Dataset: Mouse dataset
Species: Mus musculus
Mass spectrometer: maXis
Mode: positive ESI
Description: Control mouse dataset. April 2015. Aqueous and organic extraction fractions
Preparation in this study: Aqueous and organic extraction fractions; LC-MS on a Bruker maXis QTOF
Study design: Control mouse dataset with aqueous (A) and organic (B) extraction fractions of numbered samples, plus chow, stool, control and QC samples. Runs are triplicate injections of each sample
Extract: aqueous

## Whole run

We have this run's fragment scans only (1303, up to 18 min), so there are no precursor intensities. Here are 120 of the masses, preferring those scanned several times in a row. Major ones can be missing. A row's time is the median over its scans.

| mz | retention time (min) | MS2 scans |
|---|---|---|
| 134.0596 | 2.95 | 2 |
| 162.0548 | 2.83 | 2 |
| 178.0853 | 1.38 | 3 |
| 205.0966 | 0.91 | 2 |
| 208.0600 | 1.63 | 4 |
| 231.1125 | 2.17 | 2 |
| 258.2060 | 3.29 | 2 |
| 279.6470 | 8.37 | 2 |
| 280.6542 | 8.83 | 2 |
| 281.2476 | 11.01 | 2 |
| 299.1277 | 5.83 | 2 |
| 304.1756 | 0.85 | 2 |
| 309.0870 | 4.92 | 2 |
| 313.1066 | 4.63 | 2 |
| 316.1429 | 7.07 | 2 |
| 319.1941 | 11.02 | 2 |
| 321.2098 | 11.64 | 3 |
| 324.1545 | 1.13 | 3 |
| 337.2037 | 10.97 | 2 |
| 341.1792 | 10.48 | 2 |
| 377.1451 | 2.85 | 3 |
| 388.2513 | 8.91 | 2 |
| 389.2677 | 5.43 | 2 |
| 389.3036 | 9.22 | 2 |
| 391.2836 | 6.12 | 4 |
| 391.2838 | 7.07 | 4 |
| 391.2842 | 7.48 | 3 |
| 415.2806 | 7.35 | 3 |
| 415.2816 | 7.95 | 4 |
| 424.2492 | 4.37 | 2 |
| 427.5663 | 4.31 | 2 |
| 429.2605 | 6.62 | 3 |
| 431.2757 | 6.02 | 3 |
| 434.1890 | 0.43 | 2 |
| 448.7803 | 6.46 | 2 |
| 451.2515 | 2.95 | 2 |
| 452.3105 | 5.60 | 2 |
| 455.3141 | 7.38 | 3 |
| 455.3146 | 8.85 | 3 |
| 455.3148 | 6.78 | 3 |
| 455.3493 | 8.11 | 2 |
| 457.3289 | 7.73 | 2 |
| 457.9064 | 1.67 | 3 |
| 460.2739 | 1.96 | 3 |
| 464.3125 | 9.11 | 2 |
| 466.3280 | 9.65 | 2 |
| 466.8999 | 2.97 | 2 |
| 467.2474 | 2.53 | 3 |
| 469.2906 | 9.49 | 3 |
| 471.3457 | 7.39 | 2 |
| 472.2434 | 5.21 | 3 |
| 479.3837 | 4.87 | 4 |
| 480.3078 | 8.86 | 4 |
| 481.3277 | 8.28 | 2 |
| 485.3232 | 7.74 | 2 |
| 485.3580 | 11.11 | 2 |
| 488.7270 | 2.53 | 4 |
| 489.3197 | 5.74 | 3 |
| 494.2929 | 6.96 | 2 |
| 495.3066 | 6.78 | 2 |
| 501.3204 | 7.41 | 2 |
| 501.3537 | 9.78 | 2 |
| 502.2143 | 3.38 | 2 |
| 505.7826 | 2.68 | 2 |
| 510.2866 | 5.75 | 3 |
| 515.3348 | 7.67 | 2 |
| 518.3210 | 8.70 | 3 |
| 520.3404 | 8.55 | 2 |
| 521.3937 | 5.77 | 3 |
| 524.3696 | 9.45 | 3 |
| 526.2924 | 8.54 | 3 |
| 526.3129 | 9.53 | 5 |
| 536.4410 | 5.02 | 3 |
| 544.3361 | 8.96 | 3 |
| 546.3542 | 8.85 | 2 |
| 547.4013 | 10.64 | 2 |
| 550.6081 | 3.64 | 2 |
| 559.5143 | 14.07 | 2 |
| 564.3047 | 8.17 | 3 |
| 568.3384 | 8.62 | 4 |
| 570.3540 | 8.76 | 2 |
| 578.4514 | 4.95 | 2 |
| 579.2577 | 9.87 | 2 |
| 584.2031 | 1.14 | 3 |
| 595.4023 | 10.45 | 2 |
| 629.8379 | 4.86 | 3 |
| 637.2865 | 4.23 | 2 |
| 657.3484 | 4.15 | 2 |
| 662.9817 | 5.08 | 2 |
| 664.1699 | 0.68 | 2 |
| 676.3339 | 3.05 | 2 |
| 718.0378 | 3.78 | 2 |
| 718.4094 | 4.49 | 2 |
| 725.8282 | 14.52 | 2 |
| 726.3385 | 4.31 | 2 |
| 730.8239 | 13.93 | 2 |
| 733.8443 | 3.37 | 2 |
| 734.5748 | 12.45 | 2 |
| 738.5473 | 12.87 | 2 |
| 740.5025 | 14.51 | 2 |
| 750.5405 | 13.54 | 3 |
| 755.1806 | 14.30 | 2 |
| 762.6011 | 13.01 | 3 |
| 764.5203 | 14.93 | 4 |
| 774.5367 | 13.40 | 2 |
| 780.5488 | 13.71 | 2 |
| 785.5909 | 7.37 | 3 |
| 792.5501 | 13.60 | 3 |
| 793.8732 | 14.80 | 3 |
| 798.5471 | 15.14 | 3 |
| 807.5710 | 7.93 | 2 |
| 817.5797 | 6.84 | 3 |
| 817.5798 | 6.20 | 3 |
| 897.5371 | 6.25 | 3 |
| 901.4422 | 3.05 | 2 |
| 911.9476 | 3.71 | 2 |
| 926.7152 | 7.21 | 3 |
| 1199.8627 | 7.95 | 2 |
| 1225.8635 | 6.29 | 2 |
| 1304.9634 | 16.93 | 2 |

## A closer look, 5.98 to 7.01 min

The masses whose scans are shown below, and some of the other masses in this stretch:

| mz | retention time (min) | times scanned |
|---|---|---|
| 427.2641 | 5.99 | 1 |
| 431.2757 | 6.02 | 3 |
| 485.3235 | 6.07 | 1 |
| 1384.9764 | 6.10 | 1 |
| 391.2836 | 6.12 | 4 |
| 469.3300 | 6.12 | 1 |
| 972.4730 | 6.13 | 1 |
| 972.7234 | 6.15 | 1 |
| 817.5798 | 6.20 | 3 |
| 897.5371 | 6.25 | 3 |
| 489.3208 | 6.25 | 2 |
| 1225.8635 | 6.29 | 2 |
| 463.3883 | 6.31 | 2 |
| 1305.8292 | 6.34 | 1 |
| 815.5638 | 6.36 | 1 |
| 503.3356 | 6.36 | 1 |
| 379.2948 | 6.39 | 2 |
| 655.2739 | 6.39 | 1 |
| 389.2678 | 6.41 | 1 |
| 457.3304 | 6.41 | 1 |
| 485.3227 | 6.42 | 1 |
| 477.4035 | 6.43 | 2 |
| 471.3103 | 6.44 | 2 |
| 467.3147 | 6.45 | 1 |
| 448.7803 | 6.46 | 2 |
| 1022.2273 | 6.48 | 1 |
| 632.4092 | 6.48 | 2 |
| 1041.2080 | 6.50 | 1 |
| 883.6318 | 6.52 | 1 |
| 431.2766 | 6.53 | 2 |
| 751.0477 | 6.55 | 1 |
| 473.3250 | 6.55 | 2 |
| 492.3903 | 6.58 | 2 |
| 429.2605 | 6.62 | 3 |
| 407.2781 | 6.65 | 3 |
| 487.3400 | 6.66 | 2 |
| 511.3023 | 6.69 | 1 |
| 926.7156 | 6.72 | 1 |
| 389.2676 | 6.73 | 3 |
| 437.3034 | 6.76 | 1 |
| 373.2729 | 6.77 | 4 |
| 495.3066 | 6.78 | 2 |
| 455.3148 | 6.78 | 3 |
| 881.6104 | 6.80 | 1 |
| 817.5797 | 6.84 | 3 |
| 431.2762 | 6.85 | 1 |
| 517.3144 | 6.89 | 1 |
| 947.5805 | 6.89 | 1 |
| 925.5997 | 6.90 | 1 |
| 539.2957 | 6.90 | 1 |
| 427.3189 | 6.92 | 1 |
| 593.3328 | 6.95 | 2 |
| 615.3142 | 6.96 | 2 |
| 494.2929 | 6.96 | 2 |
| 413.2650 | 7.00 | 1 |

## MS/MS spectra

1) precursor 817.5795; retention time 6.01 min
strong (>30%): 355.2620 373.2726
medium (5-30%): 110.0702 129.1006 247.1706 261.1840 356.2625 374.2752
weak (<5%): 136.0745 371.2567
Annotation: Ion formula C48H81O10+; adduct and structure open. Confidence 1.00.

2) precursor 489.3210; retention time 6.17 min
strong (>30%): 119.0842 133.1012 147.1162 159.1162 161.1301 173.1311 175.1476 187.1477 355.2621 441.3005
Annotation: Ion formula C29H45O6+; adduct and structure open. Confidence 0.96.
Structure candidates for C29H44O6 [M+H]+, most likely first: CC1(C)CCC2(C(=O)O)CCC3=C(CCC4C3(C)CCC3C4(C)CC(O)C(O)C3(C)C(=O)O)C2C1 0.20; not listed 0.80

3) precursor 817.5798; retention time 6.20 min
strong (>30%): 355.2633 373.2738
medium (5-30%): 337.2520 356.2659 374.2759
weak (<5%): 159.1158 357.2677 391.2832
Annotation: Ion formula C48H81O10+; adduct and structure open. Confidence 1.00.

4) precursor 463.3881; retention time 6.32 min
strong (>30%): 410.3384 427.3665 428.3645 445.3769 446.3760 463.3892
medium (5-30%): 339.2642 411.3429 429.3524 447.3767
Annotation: Ion formula C28H51N2O3+; adduct and structure open. A better scan would help confirm this. Confidence 0.95.

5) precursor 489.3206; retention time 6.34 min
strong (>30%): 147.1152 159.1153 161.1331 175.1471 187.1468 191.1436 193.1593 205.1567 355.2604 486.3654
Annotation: Ion formula probably C29H45O6+.

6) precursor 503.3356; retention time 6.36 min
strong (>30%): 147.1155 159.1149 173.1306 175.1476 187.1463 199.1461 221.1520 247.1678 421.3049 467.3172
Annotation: Ion formula C30H47O6+; adduct and structure open. Confidence 1.00.

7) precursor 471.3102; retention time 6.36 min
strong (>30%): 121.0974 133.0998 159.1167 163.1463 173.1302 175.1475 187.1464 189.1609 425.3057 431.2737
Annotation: C29H43O5+; most likely C29H42O5 as [M+H]+. No structure assigned. Confidence 0.82.

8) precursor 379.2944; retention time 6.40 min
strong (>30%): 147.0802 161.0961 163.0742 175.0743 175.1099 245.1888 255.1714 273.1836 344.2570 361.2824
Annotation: C22H39N2O3+; most likely C22H38N2O3 as [M+H]+. No structure assigned. Confidence 0.75.

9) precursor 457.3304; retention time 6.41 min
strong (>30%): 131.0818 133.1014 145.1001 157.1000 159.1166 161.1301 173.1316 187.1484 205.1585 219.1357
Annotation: Ion formula C29H45O4+; adduct and structure open. Confidence 1.00.

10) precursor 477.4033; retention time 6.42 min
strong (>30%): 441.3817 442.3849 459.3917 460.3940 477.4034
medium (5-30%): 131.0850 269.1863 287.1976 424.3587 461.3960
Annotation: C29H53N2O3+; most likely C29H52N2O3 as [M+H]+. No structure assigned. Confidence 0.92.
Structure candidates for C29H52N2O3 [M+H]+, most likely first: CC(CCC(=O)NCCCCCN)C1CCC2C3CCC4CC(O)CCC4(C)C3CC(O)C12C (in silico) 0.11; not listed 0.89

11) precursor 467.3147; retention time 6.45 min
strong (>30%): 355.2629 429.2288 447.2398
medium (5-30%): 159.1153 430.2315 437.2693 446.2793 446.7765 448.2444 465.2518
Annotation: Unassigned.

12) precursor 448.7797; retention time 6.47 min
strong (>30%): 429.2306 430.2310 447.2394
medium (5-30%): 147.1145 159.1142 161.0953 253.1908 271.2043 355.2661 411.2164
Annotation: Not annotated.

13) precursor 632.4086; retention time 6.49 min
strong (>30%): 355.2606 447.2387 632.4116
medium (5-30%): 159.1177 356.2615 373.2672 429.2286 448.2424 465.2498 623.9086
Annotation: No confident match or formula.

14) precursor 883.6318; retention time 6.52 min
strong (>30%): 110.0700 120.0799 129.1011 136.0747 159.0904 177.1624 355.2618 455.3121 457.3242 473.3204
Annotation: Fragments with one fitting formula: 159.0904 C10H11N2+, 120.0799 C8H10N+. Possible markers: 159.0904 (tryptophan immonium), 120.0799 (phenylalanine immonium).

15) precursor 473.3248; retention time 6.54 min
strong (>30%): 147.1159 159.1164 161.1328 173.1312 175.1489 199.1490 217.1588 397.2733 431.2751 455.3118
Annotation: Ion formula C29H45O5+; adduct and structure open. Confidence 1.00.

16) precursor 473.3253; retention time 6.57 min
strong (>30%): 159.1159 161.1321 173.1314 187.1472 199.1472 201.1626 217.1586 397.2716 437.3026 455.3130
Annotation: Ion formula C29H45O5+; adduct and structure open. Confidence 1.00.

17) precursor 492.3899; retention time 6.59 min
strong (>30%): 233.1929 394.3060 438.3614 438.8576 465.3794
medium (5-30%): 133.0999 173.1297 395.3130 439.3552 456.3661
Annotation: Precursor loses HCN to 465.3794, 2 H2O to 456.3661. Fragments with one fitting formula: 133.0999 C10H13+.

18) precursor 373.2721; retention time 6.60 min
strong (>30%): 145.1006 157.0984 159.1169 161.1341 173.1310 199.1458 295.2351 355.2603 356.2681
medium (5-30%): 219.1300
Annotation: Ion formula C24H37O3+; adduct and structure open.

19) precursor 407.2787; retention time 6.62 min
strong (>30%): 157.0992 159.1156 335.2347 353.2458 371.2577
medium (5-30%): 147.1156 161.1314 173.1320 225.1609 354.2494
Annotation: C24H39O5+; most likely C24H38O5 as [M+H]+. No structure assigned. Confidence 0.91.
Structure candidates for C24H38O5 [M+H]+, most likely first: CC(CCC(=O)O)C1CCC2C3C(=O)C(O)C4CC(O)CCC4(C)C3CCC12C 0.19; not listed 0.81

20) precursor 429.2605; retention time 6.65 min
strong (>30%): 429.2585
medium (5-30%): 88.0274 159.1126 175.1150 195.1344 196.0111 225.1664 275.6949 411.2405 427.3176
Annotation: Appears at about the same time as scan 19, and together they fit one molecule, C24H38O5, as [M+H]+ there and [M+Na]+ here. The ion is then C24H38NaO5+.

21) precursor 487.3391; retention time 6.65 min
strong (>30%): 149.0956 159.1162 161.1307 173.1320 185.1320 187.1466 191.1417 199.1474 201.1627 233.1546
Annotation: C30H47O5+; most likely C30H46O5 as [M+H]+. No structure assigned. Confidence 0.82.

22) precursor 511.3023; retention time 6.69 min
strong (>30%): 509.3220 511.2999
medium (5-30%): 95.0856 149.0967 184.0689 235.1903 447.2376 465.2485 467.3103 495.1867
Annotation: Precursor loses CO2 to 467.3103. Fragments with one fitting formula: 95.0856 C7H11+.

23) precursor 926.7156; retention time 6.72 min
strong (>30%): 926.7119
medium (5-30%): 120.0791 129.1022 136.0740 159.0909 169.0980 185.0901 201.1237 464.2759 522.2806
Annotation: No confident match or formula.

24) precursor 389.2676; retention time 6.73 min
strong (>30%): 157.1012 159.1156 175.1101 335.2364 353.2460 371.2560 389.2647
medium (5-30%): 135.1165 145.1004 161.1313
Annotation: Elutes with scan 19, and the two masses fit one molecule, C24H38O5, as [M+H]+ there and [M+H-H2O]+ here. So this ion is probably C24H37O4+.

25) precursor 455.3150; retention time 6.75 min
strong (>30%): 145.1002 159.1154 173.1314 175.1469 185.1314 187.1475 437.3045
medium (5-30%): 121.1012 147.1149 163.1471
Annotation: Ion formula C29H43O4+; adduct and structure open. Confidence 0.99.

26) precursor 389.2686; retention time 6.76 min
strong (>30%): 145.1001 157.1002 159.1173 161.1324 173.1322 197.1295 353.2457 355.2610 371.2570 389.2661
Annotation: Comes out with scan 19, and the two masses fit one molecule, C24H38O5, as [M+H]+ there and [M+H-H2O]+ here. The ion is then C24H37O4+.

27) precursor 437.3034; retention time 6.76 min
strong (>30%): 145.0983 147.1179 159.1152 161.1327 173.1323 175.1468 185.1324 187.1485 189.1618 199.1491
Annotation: Ion formula probably C29H41O3+.

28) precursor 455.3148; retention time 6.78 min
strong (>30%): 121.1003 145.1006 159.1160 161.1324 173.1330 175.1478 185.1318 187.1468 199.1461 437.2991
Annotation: Ion formula C29H43O4+; adduct and structure open. Confidence 0.99.

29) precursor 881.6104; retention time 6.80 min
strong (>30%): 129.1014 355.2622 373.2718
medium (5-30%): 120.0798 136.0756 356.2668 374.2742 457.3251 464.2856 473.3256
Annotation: Fragments with one fitting formula: 136.0756 C8H10NO+, 120.0798 C8H10N+. Possible markers: 120.0798 (phenylalanine immonium).

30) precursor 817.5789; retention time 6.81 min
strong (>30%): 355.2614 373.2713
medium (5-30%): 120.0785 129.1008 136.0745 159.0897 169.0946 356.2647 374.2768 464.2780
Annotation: Not annotated.

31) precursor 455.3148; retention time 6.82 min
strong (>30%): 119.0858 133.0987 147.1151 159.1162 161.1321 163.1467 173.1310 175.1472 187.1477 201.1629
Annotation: Ion formula C29H43O4+; adduct and structure open. Confidence 0.93.

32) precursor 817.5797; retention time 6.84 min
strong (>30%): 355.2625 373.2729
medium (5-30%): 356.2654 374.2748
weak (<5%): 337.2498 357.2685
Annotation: Ion formula C48H81O10+; adduct and structure open. Confidence 1.00. Likely class: Steroids and steroid derivatives.

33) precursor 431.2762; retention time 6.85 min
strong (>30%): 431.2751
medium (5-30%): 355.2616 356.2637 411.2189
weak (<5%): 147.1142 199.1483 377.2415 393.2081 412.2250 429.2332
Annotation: Ion formula C24H40NaO5+; adduct and structure open. Confidence 0.98.

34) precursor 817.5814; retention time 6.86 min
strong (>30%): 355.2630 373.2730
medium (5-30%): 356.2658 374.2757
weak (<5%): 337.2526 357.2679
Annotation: Ion formula C48H81O10+; adduct and structure open. Confidence 1.00.

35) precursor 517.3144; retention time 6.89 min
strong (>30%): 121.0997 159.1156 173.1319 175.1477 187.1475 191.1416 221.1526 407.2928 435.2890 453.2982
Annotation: C30H45O7+; most likely C30H44O7 as [M+H]+. No structure assigned. Confidence 0.93. Likely class: Prenol lipids.

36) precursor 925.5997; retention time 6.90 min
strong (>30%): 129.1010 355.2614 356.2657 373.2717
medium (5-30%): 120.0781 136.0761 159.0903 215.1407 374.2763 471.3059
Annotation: Fragments with one fitting formula: 136.0761 C8H10NO+. Possible markers: 136.0761 (tyrosine immonium).

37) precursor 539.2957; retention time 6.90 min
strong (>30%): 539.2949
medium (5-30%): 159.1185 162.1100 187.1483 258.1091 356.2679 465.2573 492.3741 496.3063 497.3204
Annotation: Appears at about the same time as scan 35, and together they fit one molecule, C30H44O7, as [M+H]+ there and [M+Na]+ here. The ion is then C30H44NaO7+.

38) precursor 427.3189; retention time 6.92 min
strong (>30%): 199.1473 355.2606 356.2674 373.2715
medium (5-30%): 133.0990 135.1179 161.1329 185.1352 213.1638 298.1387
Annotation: Ion formula probably C28H43O3+. Some main peaks are unassigned, so the spectrum may be mixed.

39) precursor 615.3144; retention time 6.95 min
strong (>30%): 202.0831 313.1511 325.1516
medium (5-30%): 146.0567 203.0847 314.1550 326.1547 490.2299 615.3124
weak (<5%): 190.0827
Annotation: Likely Urobilinogen, CCC1=C(C)C(Cc2[nH]c(Cc3[nH]c(CC4NC(=O)C(C)=C4CC)c(C)c3CCC(=O)O)c(CCC(=O)O)c2C)NC1=O (C33H44N4O6, [M+Na]+). Confidence 0.72.
Structure candidates for C33H44N4O6 [M+Na]+, most likely first: Urobilinogen, CCC1=C(C)C(Cc2[nH]c(Cc3[nH]c(CC4NC(=O)C(C)=C4CC)c(C)c3CCC(=O)O)c(CCC(=O)O)c2C)NC1=O 0.72; CCC1=C(C)C(Cc2[nH]c(Cc3[nH]c(CC4NC(=O)C(CC)=C4C)c(C)c3CCC(=O)O)c(CCC(=O)O)c2C)NC1=O 0.08; not listed 0.20

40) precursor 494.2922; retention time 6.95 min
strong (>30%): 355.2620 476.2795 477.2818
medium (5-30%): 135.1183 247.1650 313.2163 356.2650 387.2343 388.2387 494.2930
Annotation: Precursor loses H2O to 476.2795.

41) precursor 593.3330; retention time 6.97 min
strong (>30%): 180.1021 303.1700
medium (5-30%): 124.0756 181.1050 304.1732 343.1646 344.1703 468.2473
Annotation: Comes out with scan 39, and the two masses fit one molecule, C33H44N4O6, as [M+Na]+ there and [M+H]+ here. [M+H]+ of C33H44N4O6; best candidate, uncertain: Urobilinogen, CCC1=C(C)C(Cc2[nH]c(Cc3[nH]c(CC4NC(=O)C(C)=C4CC)c(C)c3CCC(=O)O)c(CCC(=O)O)c2C)NC1=O. Confidence 0.65.
Structure candidates for C33H44N4O6 [M+H]+, most likely first: Urobilinogen, CCC1=C(C)C(Cc2[nH]c(Cc3[nH]c(CC4NC(=O)C(C)=C4CC)c(C)c3CCC(=O)O)c(CCC(=O)O)c2C)NC1=O 0.65; CCC1=C(C)C(Cc2[nH]c(Cc3[nH]c(CC4NC(=O)C(CC)=C4C)c(C)c3CCC(=O)O)c(CCC(=O)O)c2C)NC1=O 0.06; not listed 0.29

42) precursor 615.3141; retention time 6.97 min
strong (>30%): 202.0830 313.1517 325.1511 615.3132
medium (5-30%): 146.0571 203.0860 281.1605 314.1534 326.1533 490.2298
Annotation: Likely Urobilinogen, CCC1=C(C)C(Cc2[nH]c(Cc3[nH]c(CC4NC(=O)C(C)=C4CC)c(C)c3CCC(=O)O)c(CCC(=O)O)c2C)NC1=O (C33H44N4O6, [M+Na]+). Confidence 0.72.
Structure candidates for C33H44N4O6 [M+Na]+, most likely first: Urobilinogen, CCC1=C(C)C(Cc2[nH]c(Cc3[nH]c(CC4NC(=O)C(C)=C4CC)c(C)c3CCC(=O)O)c(CCC(=O)O)c2C)NC1=O 0.72; CCC1=C(C)C(Cc2[nH]c(Cc3[nH]c(CC4NC(=O)C(CC)=C4C)c(C)c3CCC(=O)O)c(CCC(=O)O)c2C)NC1=O 0.08; not listed 0.20

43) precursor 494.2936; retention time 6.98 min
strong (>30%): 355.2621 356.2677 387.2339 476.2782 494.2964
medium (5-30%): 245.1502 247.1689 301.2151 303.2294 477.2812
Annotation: Ion formula probably C27H44NO5S+. Confidence 0.54.

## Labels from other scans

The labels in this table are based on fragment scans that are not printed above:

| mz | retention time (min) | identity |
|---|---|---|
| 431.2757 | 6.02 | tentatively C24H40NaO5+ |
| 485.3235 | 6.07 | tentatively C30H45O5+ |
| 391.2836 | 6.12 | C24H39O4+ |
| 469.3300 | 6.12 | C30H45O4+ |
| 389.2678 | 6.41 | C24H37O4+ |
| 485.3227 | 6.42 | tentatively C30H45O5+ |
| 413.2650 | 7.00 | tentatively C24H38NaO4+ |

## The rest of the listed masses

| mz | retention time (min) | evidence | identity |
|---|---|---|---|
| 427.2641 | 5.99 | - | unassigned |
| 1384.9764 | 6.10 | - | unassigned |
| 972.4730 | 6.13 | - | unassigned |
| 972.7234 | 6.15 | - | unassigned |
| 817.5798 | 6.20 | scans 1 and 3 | C48H81O10+ |
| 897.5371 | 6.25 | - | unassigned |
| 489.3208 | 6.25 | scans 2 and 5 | C29H45O6+ |
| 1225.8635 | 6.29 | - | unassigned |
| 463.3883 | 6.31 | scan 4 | probably C28H51N2O3+ |
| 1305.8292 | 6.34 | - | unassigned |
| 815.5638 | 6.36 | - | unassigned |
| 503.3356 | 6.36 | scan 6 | C30H47O6+ |
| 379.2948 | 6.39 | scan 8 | probably C22H38N2O3 [M+H]+ |
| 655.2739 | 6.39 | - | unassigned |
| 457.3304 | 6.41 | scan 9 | C29H45O4+ |
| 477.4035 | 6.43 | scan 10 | probably C29H52N2O3 [M+H]+ |
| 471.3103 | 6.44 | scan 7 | probably C29H42O5 [M+H]+ |
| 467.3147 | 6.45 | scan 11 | unassigned |
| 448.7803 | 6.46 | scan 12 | unassigned |
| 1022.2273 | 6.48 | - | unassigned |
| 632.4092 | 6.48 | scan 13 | unassigned |
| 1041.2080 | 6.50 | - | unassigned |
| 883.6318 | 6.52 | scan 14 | unassigned |
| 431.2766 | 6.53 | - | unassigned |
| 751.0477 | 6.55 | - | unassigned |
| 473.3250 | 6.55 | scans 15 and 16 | C29H45O5+ |
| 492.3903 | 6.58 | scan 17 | unassigned |
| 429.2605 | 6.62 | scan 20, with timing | probably [M+Na]+ of the molecule that gives 407.2781 (C24H38O5) |
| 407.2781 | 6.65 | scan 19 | probably C24H38O5 [M+H]+ |
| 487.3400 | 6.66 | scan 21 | probably C30H46O5 [M+H]+ |
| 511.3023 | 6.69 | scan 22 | unassigned |
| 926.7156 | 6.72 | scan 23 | unassigned |
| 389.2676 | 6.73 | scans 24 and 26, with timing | probably [M+H-H2O]+ of the molecule that gives 407.2781 (C24H38O5) |
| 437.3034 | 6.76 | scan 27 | tentatively C29H41O3+ |
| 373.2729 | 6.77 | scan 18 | probably C24H37O3+ |
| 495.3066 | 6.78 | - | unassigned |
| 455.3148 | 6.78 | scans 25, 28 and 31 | C29H43O4+ |
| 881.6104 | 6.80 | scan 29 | unassigned |
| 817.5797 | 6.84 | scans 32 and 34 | C48H81O10+ |
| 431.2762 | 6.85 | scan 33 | C24H40NaO5+ |
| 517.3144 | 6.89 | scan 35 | probably C30H44O7 [M+H]+ |
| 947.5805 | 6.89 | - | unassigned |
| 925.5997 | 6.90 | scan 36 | unassigned |
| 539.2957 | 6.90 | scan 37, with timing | probably [M+Na]+ of the molecule that gives 517.3144 (C30H44O7) |
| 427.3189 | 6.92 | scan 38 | tentatively C28H43O3+ (the spectrum may be mixed) |
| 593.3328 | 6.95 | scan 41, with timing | probably [M+H]+ of the molecule that gives 615.3142 (likely Urobilinogen) |
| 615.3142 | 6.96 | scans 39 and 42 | likely Urobilinogen, C33H44N4O6 [M+Na]+ |
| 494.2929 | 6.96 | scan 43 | tentatively C27H44NO5S+ |

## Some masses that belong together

- At 6.65 min, 3 masses probably come from one molecule, C24H38O5: 407.2781 [M+H]+, 429.2605 [M+Na]+ and 389.2676 [M+H-H2O]+.
- At 6.89 min, 2 masses probably come from one molecule, C30H44O7: 517.3144 [M+H]+ and 539.2957 [M+Na]+.
- At 6.96 min, 2 masses probably come from one molecule, likely Urobilinogen (C33H44N4O6): 615.3142 [M+Na]+ and 593.3328 [M+H]+.